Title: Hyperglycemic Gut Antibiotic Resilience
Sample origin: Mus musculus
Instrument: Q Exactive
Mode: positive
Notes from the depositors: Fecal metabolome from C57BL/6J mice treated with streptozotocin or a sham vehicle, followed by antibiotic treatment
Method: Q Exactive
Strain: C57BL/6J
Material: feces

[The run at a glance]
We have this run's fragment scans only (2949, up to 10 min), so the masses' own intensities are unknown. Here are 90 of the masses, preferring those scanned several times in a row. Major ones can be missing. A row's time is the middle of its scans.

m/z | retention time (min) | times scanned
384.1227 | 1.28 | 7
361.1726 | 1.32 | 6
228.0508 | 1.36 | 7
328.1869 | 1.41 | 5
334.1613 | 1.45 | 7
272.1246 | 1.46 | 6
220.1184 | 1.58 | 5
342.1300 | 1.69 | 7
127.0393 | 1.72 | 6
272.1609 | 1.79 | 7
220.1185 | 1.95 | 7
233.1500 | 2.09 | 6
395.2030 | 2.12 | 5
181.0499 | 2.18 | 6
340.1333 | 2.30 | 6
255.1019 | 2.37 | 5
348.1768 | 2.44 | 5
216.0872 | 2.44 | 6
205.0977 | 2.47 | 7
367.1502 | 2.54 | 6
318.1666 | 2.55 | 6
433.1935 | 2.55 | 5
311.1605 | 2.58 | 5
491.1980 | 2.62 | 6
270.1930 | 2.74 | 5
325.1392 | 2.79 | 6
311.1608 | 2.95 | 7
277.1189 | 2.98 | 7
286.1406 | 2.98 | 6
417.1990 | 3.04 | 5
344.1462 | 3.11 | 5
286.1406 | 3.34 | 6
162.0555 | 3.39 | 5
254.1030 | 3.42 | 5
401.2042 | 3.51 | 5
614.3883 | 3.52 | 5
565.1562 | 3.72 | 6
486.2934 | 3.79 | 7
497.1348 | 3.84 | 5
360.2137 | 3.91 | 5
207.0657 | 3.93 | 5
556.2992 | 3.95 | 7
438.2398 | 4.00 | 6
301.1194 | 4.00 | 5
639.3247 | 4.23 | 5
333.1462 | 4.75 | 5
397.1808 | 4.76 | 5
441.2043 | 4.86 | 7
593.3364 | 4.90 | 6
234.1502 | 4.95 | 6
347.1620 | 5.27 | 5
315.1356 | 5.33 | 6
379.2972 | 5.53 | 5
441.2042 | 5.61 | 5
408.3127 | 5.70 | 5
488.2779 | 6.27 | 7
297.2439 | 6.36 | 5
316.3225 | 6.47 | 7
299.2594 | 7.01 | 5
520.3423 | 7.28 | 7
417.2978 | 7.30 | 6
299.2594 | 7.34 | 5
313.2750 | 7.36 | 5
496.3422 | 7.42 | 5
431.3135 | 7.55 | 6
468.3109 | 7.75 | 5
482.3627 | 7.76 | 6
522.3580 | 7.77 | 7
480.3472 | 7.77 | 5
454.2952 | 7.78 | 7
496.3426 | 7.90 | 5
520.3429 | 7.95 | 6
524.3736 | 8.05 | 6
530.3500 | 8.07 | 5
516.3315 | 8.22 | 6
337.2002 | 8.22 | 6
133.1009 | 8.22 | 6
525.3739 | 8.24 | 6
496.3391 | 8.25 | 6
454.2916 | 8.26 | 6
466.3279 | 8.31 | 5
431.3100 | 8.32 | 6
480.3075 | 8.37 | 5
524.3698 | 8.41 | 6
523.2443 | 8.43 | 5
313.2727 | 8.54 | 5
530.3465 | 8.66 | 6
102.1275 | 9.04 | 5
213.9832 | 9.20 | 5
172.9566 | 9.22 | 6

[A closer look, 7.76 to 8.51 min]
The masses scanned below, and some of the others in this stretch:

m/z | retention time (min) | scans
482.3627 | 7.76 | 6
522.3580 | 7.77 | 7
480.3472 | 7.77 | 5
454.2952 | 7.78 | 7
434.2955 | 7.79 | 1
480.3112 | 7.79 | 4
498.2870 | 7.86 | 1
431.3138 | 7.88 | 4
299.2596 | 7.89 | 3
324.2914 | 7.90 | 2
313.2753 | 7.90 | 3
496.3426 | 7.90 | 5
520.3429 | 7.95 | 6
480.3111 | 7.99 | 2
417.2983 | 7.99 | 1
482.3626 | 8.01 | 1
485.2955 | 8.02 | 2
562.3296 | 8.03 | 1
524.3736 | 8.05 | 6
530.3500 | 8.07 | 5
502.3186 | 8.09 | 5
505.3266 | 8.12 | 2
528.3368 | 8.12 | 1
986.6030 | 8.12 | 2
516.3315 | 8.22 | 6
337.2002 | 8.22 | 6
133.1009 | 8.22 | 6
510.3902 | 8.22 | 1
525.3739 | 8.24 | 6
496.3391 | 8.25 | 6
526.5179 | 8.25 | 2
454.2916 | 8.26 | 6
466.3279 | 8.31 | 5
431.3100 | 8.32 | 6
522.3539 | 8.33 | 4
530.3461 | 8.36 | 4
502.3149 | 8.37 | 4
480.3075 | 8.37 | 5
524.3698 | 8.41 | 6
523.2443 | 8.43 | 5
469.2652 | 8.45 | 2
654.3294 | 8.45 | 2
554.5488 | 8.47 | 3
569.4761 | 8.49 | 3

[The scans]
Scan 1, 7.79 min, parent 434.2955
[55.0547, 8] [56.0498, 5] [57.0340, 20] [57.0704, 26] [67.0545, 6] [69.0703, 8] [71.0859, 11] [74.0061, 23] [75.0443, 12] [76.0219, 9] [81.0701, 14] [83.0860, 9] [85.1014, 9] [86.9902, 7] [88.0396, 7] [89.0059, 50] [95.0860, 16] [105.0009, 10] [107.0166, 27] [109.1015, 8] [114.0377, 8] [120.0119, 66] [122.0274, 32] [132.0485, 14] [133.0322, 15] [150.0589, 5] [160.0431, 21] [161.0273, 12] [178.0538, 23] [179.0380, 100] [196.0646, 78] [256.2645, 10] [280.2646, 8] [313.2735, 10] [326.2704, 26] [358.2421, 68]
[M+H]+ of C22H43NO5S; a weak lead is CCCCCCCCCCCCCCCC(=O)NC(CSCC(O)CO)C(=O)O or something close to it. Likely class: Carboxylic acids and derivatives.
Peak assignments:
55.0547: C4H7+
56.0498: C3H6N+
57.0340: C3H5O+
57.0704: C4H9+
67.0545: C5H7+
69.0703: C5H9+
71.0859: C5H11+
74.0061: C2H4NS+
75.0443: C3H7O2+
76.0219: C2H6NS+
81.0701: C6H9+
83.0860: C6H11+
85.1014: C6H13+
86.9902: C3H3OS+
88.0396: C3H6NO2+
89.0059: C3H5OS+
95.0860: C7H11+
105.0009: C3H5O2S+
107.0166: C3H7O2S+
109.1015: C8H13+
114.0377: C5H8NS+
120.0119: C3H6NO2S+
122.0274: C3H8NO2S+
132.0485: C5H10NOS+
133.0322: C5H9O2S+
150.0589: C5H12NO2S+
160.0431: C6H10NO2S+
161.0273: C6H9O3S+
178.0538: C6H12NO3S+
179.0380: C6H11O4S+
196.0646: C6H14NO4S+
256.2645: C16H34NO+
280.2646: C18H34NO+
313.2735: C19H37O3+
326.2704: C19H36NO3+
358.2421: C19H36NO3S+ loss of C3H8O2

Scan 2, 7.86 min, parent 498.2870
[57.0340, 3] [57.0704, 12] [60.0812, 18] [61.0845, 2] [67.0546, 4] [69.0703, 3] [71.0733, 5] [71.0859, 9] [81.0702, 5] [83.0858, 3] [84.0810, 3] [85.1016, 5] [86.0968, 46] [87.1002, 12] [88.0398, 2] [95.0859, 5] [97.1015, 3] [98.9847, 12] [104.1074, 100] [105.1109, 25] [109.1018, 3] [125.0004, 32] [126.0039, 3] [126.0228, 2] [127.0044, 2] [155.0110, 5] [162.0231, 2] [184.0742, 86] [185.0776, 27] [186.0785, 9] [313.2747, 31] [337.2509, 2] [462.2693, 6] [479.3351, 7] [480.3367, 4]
Low-mass fragments fit 104.1074 C5H14NO+, 95.0859 C7H11+, 86.0968 C5H12N+, 81.0702 C6H9+, 71.0859 C5H11+, 60.0812 C3H10N+, 57.0704 C4H9+.

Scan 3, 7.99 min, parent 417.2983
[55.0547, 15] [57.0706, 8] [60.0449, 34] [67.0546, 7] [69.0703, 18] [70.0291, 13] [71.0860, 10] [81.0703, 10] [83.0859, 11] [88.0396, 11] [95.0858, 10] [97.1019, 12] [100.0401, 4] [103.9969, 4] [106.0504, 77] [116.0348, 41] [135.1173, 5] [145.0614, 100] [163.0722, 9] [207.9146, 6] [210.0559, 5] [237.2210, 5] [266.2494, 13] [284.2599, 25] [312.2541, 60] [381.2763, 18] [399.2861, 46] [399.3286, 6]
C21H41N2O6+; most likely C21H40N2O6 as [M+H]+. No structure assigned. Likely class: Carboxylic acids and derivatives. A better scan would help confirm this.
Possible structures for C21H40N2O6 [M+H]+ (probability):
0.12 CCCCCCCCCCCCCC(O)CC(=O)NCC(=O)NC(CO)C(=O)O (in silico)
0.05 CC(C)CCCCCCCCCCC(O)CC(=O)NCC(=O)NC(CO)C(=O)O (in silico)
0.83 not listed
Peak assignments:
55.0547: C4H7+
57.0706: C4H9+
60.0449: C2H6NO+
67.0546: C5H7+
69.0703: C5H9+
70.0291: C3H4NO+
71.0860: C5H11+
81.0703: C6H9+
83.0859: C6H11+
88.0396: C3H6NO2+
95.0858: C7H11+
97.1019: C7H13+
100.0401: C4H6NO2+
106.0504: C3H8NO3+
116.0348: C4H6NO3+
135.1173: C10H15+
145.0614: C5H9N2O3+
163.0722: C5H11N2O4+
237.2210: C16H29O+
266.2494: C17H32NO+
284.2599: C17H34NO2+
312.2541: C18H34NO3+
381.2763: C21H37N2O4+ loss of 2 H2O
399.2861: C21H39N2O5+ loss of H2O

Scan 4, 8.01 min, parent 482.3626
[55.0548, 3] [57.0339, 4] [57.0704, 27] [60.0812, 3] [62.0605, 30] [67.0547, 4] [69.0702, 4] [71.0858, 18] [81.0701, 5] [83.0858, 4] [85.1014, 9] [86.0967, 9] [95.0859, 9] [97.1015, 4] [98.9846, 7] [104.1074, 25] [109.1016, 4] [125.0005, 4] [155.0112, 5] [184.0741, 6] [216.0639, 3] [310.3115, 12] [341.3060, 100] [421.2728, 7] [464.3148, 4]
A weak lead: LPC O-16:0, C24H52NO6P, [M+H]+.
Peak assignments:
57.0704: C4H9+
62.0605: C2H8NO+
69.0702: C5H9+
71.0858: C5H11+
81.0701: C6H9+
85.1014: C6H13+
86.0967: C5H12N+
95.0859: C7H11+
98.9846: H4O4P+
104.1074: C5H14NO+
109.1016: C8H13+
155.0112: C3H8O5P+
184.0741: C5H15NO4P+
310.3115: C20H40NO+
341.3060: C21H41O3+

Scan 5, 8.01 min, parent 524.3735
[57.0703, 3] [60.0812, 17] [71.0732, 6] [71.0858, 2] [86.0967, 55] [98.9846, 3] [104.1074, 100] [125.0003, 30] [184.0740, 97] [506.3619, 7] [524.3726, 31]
LPC 18:0, C26H54NO7P, [M+H]+; lysophosphatidylcholine by its class-specific fragments.
Peak assignments:
60.0812: C3H10N+
86.0967: C5H12N+
104.1074: C5H14NO+
125.0003: C2H6O4P+
184.0740: C5H15NO4P+
506.3619: C26H53NO6P+ loss of H2O
524.3726: C26H55NO7P+ precursor

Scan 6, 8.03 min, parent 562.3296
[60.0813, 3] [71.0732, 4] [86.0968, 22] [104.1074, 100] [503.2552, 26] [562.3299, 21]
Elutes with scan 5, and together they fit one molecule, C26H54NO7P, as [M+H]+ there and [M+K]+ here. A weak lead: LPC 18:0, C26H54NO7P, [M+K]+.
Peak assignments:
86.0968: C5H12N+
104.1074: C5H14NO+
503.2552: C23H45KO7P+ loss of C3H9N
562.3299: C26H54KNO7P+ precursor

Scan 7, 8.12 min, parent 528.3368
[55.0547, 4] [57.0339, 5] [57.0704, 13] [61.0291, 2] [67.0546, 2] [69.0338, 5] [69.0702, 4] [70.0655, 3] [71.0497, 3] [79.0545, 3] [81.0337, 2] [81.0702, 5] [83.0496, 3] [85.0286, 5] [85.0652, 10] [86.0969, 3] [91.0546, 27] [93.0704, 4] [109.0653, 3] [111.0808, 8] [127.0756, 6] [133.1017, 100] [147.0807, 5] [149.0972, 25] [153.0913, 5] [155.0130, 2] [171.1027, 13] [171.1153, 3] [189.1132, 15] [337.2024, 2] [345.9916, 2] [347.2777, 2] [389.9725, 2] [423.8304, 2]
Tentative composition C31H46NO6+.
Peak assignments:
55.0547: C4H7+
57.0339: C3H5O+
57.0704: C4H9+
69.0338: C4H5O+
81.0702: C6H9+
85.0286: C4H5O2+
85.0652: C5H9O+
91.0546: C7H7+
111.0808: C7H11O+
127.0756: C7H11O2+
133.1017: C10H13+
147.0807: C10H11O+
149.0972: C10H13O+
153.0913: C9H13O2+
171.1027: C9H15O3+
189.1132: C9H17O4+

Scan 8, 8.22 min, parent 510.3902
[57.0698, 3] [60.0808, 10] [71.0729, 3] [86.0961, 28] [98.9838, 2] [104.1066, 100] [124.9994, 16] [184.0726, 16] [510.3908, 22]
C26H57NO6P+; most likely C26H56NO6P as [M+H]+. No structure assigned. Likely class: Glycerophospholipids. A better scan would help confirm this.
Peak assignments:
60.0808: C3H10N+
86.0961: C5H12N+
104.1066: C5H14NO+
124.9994: C2H6O4P+
184.0726: C5H15NO4P+
510.3908: C26H57NO6P+ precursor

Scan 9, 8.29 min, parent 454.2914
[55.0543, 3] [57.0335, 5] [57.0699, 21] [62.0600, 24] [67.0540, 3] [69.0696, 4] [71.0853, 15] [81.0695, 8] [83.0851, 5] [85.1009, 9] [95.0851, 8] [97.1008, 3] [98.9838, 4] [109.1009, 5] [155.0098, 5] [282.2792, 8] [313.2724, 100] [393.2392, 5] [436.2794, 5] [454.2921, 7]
Lipid LPE 16:0 (C21H44NO7P, [M+H]+), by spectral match. (lysophosphatidylethanolamine).
Peak assignments:
55.0543: C4H7+
57.0335: C3H5O+
57.0699: C4H9+
62.0600: C2H8NO+
67.0540: C5H7+
69.0696: C5H9+
71.0853: C5H11+
81.0695: C6H9+
83.0851: C6H11+
85.1009: C6H13+
95.0851: C7H11+
97.1008: C7H13+
98.9838: H4O4P+
109.1009: C8H13+
282.2792: C18H36NO+
393.2392: C19H38O6P+ loss of C2H7NO
454.2921: C21H45NO7P+ precursor

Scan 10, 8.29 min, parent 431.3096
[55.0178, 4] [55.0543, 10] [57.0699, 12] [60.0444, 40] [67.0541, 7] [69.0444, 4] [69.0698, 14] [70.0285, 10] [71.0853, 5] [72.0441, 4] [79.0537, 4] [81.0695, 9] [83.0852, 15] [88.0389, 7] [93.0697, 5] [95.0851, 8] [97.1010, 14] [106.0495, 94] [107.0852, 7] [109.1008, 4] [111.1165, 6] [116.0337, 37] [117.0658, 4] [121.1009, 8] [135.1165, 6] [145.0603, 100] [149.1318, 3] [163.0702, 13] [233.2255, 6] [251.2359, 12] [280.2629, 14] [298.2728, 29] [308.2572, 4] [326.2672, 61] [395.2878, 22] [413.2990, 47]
Tentative composition C22H43N2O6+. A better scan would help confirm this.
Possible structures for C22H42N2O6 [M+H]+ (probability):
0.17 N-3-hydroxy-13-methyl-hexadecanoyl glycyl-serine, CC(C)CCCCCCCCCCCC(O)CC(=O)NCC(=O)NC(CO)C(=O)O
0.83 not listed
Peak assignments:
55.0178: C3H3O+
55.0543: C4H7+
57.0699: C4H9+
60.0444: C2H6NO+
67.0541: C5H7+
69.0444: C3H5N2+
69.0698: C5H9+
70.0285: C3H4NO+
71.0853: C5H11+
81.0695: C6H9+
83.0852: C6H11+
88.0389: C3H6NO2+
93.0697: C7H9+
95.0851: C7H11+
97.1010: C7H13+
106.0495: C3H8NO3+
107.0852: C8H11+
109.1008: C8H13+
111.1165: C8H15+
116.0337: C4H6NO3+
121.1009: C9H13+
135.1165: C10H15+
145.0603: C5H9N2O3+
280.2629: C18H34NO+

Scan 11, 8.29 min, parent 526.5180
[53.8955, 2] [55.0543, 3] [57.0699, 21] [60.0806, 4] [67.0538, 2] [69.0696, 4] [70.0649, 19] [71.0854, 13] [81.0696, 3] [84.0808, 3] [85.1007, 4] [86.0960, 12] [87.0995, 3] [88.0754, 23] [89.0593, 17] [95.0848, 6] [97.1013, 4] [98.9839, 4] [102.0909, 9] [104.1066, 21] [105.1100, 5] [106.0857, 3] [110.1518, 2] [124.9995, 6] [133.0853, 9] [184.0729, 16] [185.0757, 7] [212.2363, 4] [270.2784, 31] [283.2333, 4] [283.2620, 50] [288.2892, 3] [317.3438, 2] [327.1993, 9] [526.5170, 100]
Low-mass fragments fit 106.0857 C4H12NO2+, 104.1066 C5H14NO+, 97.1013 C7H13+, 89.0593 C4H9O2+, 88.0754 C4H10NO+, 86.0960 C5H12N+, 85.1007 C6H13+, 84.0808 C5H10N+, 81.0696 C6H9+, 71.0854 C5H11+, 70.0649 C4H8N+, 69.0696 C5H9+, 60.0806 C3H10N+, 57.0699 C4H9+, 55.0543 C4H7+.

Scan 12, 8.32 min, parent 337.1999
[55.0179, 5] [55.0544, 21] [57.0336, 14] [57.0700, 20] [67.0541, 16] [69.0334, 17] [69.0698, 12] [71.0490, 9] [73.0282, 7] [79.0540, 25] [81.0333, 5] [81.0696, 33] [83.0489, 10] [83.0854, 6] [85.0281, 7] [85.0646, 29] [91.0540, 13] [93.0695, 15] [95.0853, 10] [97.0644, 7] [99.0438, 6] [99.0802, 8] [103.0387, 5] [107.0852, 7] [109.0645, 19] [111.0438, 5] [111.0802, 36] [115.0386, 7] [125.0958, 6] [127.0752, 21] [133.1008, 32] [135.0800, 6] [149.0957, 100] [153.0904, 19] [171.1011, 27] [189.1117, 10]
C19H29O5+; most likely C19H28O5 as [M+H]+. No structure assigned.
Peak assignments:
55.0179: C3H3O+
55.0544: C4H7+
57.0336: C3H5O+
57.0700: C4H9+
67.0541: C5H7+
69.0334: C4H5O+
69.0698: C5H9+
71.0490: C4H7O+
73.0282: C3H5O2+
79.0540: C6H7+
81.0333: C5H5O+
81.0696: C6H9+
83.0489: C5H7O+
83.0854: C6H11+
85.0281: C4H5O2+
85.0646: C5H9O+
91.0540: C7H7+
93.0695: C7H9+
95.0853: C7H11+
97.0644: C6H9O+
99.0438: C5H7O2+
99.0802: C6H11O+
103.0387: C4H7O3+
107.0852: C8H11+
109.0645: C7H9O+
111.0438: C6H7O2+
111.0802: C7H11O+
115.0386: C5H7O3+
125.0958: C8H13O+
127.0752: C7H11O2+
133.1008: C10H13+
135.0800: C9H11O+
149.0957: C10H13O+
153.0904: C9H13O2+
171.1011: C9H15O3+
189.1117: C9H17O4+

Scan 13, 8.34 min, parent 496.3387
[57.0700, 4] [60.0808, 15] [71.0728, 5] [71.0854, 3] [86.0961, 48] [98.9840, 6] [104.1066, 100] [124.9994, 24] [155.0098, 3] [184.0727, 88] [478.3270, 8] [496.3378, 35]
Level 3: LPC 16:0 | C24H50NO7P | [M+H]+.
Peak assignments:
57.0700: C4H9+
60.0808: C3H10N+
86.0961: C5H12N+
98.9840: H4O4P+
104.1066: C5H14NO+
124.9994: C2H6O4P+
184.0727: C5H15NO4P+
496.3378: C24H51NO7P+ precursor

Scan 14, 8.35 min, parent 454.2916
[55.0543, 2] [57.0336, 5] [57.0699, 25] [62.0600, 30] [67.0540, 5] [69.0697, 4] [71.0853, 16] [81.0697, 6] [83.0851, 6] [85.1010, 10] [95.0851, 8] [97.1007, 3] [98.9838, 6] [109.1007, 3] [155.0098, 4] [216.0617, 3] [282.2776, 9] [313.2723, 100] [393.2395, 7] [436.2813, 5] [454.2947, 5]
C21H44NO7P, seen as [M+H]+: LPE 16:0.
Peak assignments:
55.0543: C4H7+
57.0336: C3H5O+
57.0699: C4H9+
62.0600: C2H8NO+
67.0540: C5H7+
69.0697: C5H9+
71.0853: C5H11+
81.0697: C6H9+
83.0851: C6H11+
85.1010: C6H13+
95.0851: C7H11+
97.1007: C7H13+
98.9838: H4O4P+
109.1007: C8H13+
155.0098: C3H8O5P+
393.2395: C19H38O6P+ loss of C2H7NO
436.2813: C21H43NO6P+ loss of H2O
454.2947: C21H45NO7P+ precursor

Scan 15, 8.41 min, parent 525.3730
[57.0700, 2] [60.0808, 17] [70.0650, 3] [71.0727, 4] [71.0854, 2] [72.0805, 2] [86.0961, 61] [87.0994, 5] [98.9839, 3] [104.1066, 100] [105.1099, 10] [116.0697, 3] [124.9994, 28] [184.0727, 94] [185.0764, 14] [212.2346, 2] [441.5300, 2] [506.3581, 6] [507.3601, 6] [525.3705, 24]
Tentative composition C26H55NO7P+. The selected precursor is its M+1 isotope peak.

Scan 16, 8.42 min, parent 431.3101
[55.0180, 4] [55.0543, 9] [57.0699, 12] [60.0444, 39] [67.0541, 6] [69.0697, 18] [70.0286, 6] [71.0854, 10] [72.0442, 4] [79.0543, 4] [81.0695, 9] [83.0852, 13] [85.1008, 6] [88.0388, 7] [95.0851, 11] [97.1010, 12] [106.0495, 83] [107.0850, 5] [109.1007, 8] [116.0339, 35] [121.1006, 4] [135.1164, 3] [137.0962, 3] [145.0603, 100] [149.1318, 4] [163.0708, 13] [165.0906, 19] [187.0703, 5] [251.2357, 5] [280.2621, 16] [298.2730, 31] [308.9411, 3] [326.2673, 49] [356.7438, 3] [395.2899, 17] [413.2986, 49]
Tentative composition C22H43N2O6+. A better scan would help confirm this.
Possible structures for C22H42N2O6 [M+H]+ (probability):
0.20 N-3-hydroxy-13-methyl-hexadecanoyl glycyl-serine, CC(C)CCCCCCCCCCCC(O)CC(=O)NCC(=O)NC(CO)C(=O)O
0.80 not listed
Peak assignments:
55.0543: C4H7+
57.0699: C4H9+
60.0444: C2H6NO+
67.0541: C5H7+
69.0697: C5H9+
70.0286: C3H4NO+
71.0854: C5H11+
72.0442: C3H6NO+
79.0543: C6H7+
81.0695: C6H9+
83.0852: C6H11+
85.1008: C6H13+
88.0388: C3H6NO2+
95.0851: C7H11+
97.1010: C7H13+
106.0495: C3H8NO3+
107.0850: C8H11+
109.1007: C8H13+
116.0339: C4H6NO3+
121.1006: C9H13+
145.0603: C5H9N2O3+
163.0708: C5H11N2O4+
165.0906: C10H13O2+
298.2730: C18H36NO2+
395.2899: C22H39N2O4+ loss of 2 H2O

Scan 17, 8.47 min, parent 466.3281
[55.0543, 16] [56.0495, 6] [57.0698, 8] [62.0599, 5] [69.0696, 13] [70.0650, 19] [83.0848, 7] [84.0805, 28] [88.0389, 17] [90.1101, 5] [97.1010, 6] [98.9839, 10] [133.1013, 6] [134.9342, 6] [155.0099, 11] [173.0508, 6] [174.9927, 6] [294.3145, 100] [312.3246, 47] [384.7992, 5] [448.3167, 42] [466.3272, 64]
Tentative composition C23H49NO6P+. A better scan would help confirm this.
Peak assignments:
55.0543: C4H7+
56.0495: C3H6N+
57.0698: C4H9+
62.0599: C2H8NO+
69.0696: C5H9+
70.0650: C4H8N+
83.0848: C6H11+
84.0805: C5H10N+
88.0389: C3H6NO2+
97.1010: C7H13+
98.9839: H4O4P+
133.1013: C10H13+
155.0099: C3H8O5P+
294.3145: C20H40N+
466.3272: C23H49NO6P+ precursor

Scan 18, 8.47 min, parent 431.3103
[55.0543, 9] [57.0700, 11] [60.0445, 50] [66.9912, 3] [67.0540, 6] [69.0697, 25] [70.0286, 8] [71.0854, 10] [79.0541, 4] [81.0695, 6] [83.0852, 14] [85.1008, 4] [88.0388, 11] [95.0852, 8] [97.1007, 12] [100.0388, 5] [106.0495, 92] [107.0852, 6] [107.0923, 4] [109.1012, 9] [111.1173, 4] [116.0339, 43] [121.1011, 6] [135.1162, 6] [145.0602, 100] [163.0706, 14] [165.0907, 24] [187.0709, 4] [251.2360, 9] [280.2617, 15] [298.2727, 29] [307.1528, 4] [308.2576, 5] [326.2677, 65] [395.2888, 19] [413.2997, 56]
Candidate ion formulas, none certain: C18H39N8O4+ 0.10. Losses from the precursor: H2O to 413.2997, 2 H2O to 395.2888. Low-mass fragments fit 145.0602 C5H9N2O3+, 121.1011 C9H13+, 116.0339 C4H6NO3+, 109.1012 C8H13+, 106.0495 C3H8NO3+, 97.1007 C7H13+, 88.0388 C3H6NO2+, 83.0852 C6H11+, 71.0854 C5H11+, 70.0286 C3H4NO+, 69.0697 C5H9+, 67.0540 C5H7+, 60.0445 C2H6NO+, 57.0700 C4H9+, 55.0543 C4H7+.

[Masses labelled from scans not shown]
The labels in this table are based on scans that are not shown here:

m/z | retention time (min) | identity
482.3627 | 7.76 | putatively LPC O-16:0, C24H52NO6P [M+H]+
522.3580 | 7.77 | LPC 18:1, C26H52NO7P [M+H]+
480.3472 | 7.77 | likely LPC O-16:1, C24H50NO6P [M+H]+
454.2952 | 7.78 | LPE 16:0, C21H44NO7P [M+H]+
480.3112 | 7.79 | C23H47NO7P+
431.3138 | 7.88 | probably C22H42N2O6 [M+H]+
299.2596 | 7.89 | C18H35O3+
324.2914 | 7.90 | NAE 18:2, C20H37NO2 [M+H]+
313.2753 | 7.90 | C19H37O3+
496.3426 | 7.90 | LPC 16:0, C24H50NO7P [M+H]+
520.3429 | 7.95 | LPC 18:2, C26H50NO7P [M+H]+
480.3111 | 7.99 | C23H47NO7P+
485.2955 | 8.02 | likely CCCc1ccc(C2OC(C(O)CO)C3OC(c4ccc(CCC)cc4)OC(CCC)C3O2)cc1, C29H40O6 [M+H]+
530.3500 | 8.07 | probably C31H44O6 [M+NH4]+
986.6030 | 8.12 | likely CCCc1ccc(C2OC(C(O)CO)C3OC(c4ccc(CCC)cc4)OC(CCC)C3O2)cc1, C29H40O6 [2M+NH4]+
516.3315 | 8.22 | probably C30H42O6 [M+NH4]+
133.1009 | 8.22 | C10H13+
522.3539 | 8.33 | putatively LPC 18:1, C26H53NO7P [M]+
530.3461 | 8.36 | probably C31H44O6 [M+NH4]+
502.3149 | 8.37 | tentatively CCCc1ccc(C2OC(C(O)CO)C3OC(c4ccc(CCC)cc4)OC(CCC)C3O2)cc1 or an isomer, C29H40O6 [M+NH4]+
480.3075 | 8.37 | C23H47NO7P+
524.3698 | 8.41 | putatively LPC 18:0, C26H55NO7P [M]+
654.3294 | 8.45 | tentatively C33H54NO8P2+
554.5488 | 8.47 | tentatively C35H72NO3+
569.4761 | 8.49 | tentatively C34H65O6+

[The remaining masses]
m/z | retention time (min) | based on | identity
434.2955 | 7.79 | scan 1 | tentatively CCCCCCCCCCCCCCCC(=O)NC(CSCC(O)CO)C(=O)O or an isomer, C22H43NO5S [M+H]+
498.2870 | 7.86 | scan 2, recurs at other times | unlabelled (perhaps background, or a peak's tail)
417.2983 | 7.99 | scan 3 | probably C21H40N2O6 [M+H]+
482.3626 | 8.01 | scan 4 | tentatively LPC O-16:0, C24H52NO6P [M+H]+
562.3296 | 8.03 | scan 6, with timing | probably [M+K]+ of the molecule that gives 524.3736 (LPC 18:0)
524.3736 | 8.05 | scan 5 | LPC 18:0, C26H54NO7P [M+H]+
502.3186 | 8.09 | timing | probably [M+NH4]+ of the molecule that gives 485.2955 (C29H40O6)
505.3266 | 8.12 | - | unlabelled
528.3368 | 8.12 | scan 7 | tentatively C31H46NO6+
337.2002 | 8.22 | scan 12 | probably C19H28O5 [M+H]+
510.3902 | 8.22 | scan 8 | probably C26H56NO6P [M+H]+
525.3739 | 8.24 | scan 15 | perhaps an isotope peak of C26H55NO7P+
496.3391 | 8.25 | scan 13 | LPC 16:0, C24H50NO7P [M+H]+
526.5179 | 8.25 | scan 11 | unlabelled
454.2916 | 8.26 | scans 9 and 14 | putatively LPE 16:0, C21H44NO7P [M+H]+
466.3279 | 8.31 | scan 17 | tentatively C23H49NO6P+
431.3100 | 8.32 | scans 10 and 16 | tentatively C22H43N2O6+
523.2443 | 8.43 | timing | probably [M+K]+ of the molecule that gives 502.3149 (C29H40O6)
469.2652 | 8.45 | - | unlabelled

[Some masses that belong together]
- At 8.02 min, 2 masses probably come from one molecule, likely CCCc1ccc(C2OC(C(O)CO)C3OC(c4ccc(CCC)cc4)OC(CCC)C3O2)cc1 (C29H40O6): 485.2955 [M+H]+ and 502.3186 [M+NH4]+.
- At 8.05 min, 2 masses probably come from one molecule, LPC 18:0 (C26H54NO7P): 524.3736 [M+H]+ and 562.3296 [M+K]+.
- At 8.37 min, 2 masses probably come from one molecule, tentatively CCCc1ccc(C2OC(C(O)CO)C3OC(c4ccc(CCC)cc4)OC(CCC)C3O2)cc1 or an isomer (C29H40O6): 502.3149 [M+NH4]+ and 523.2443 [M+K]+.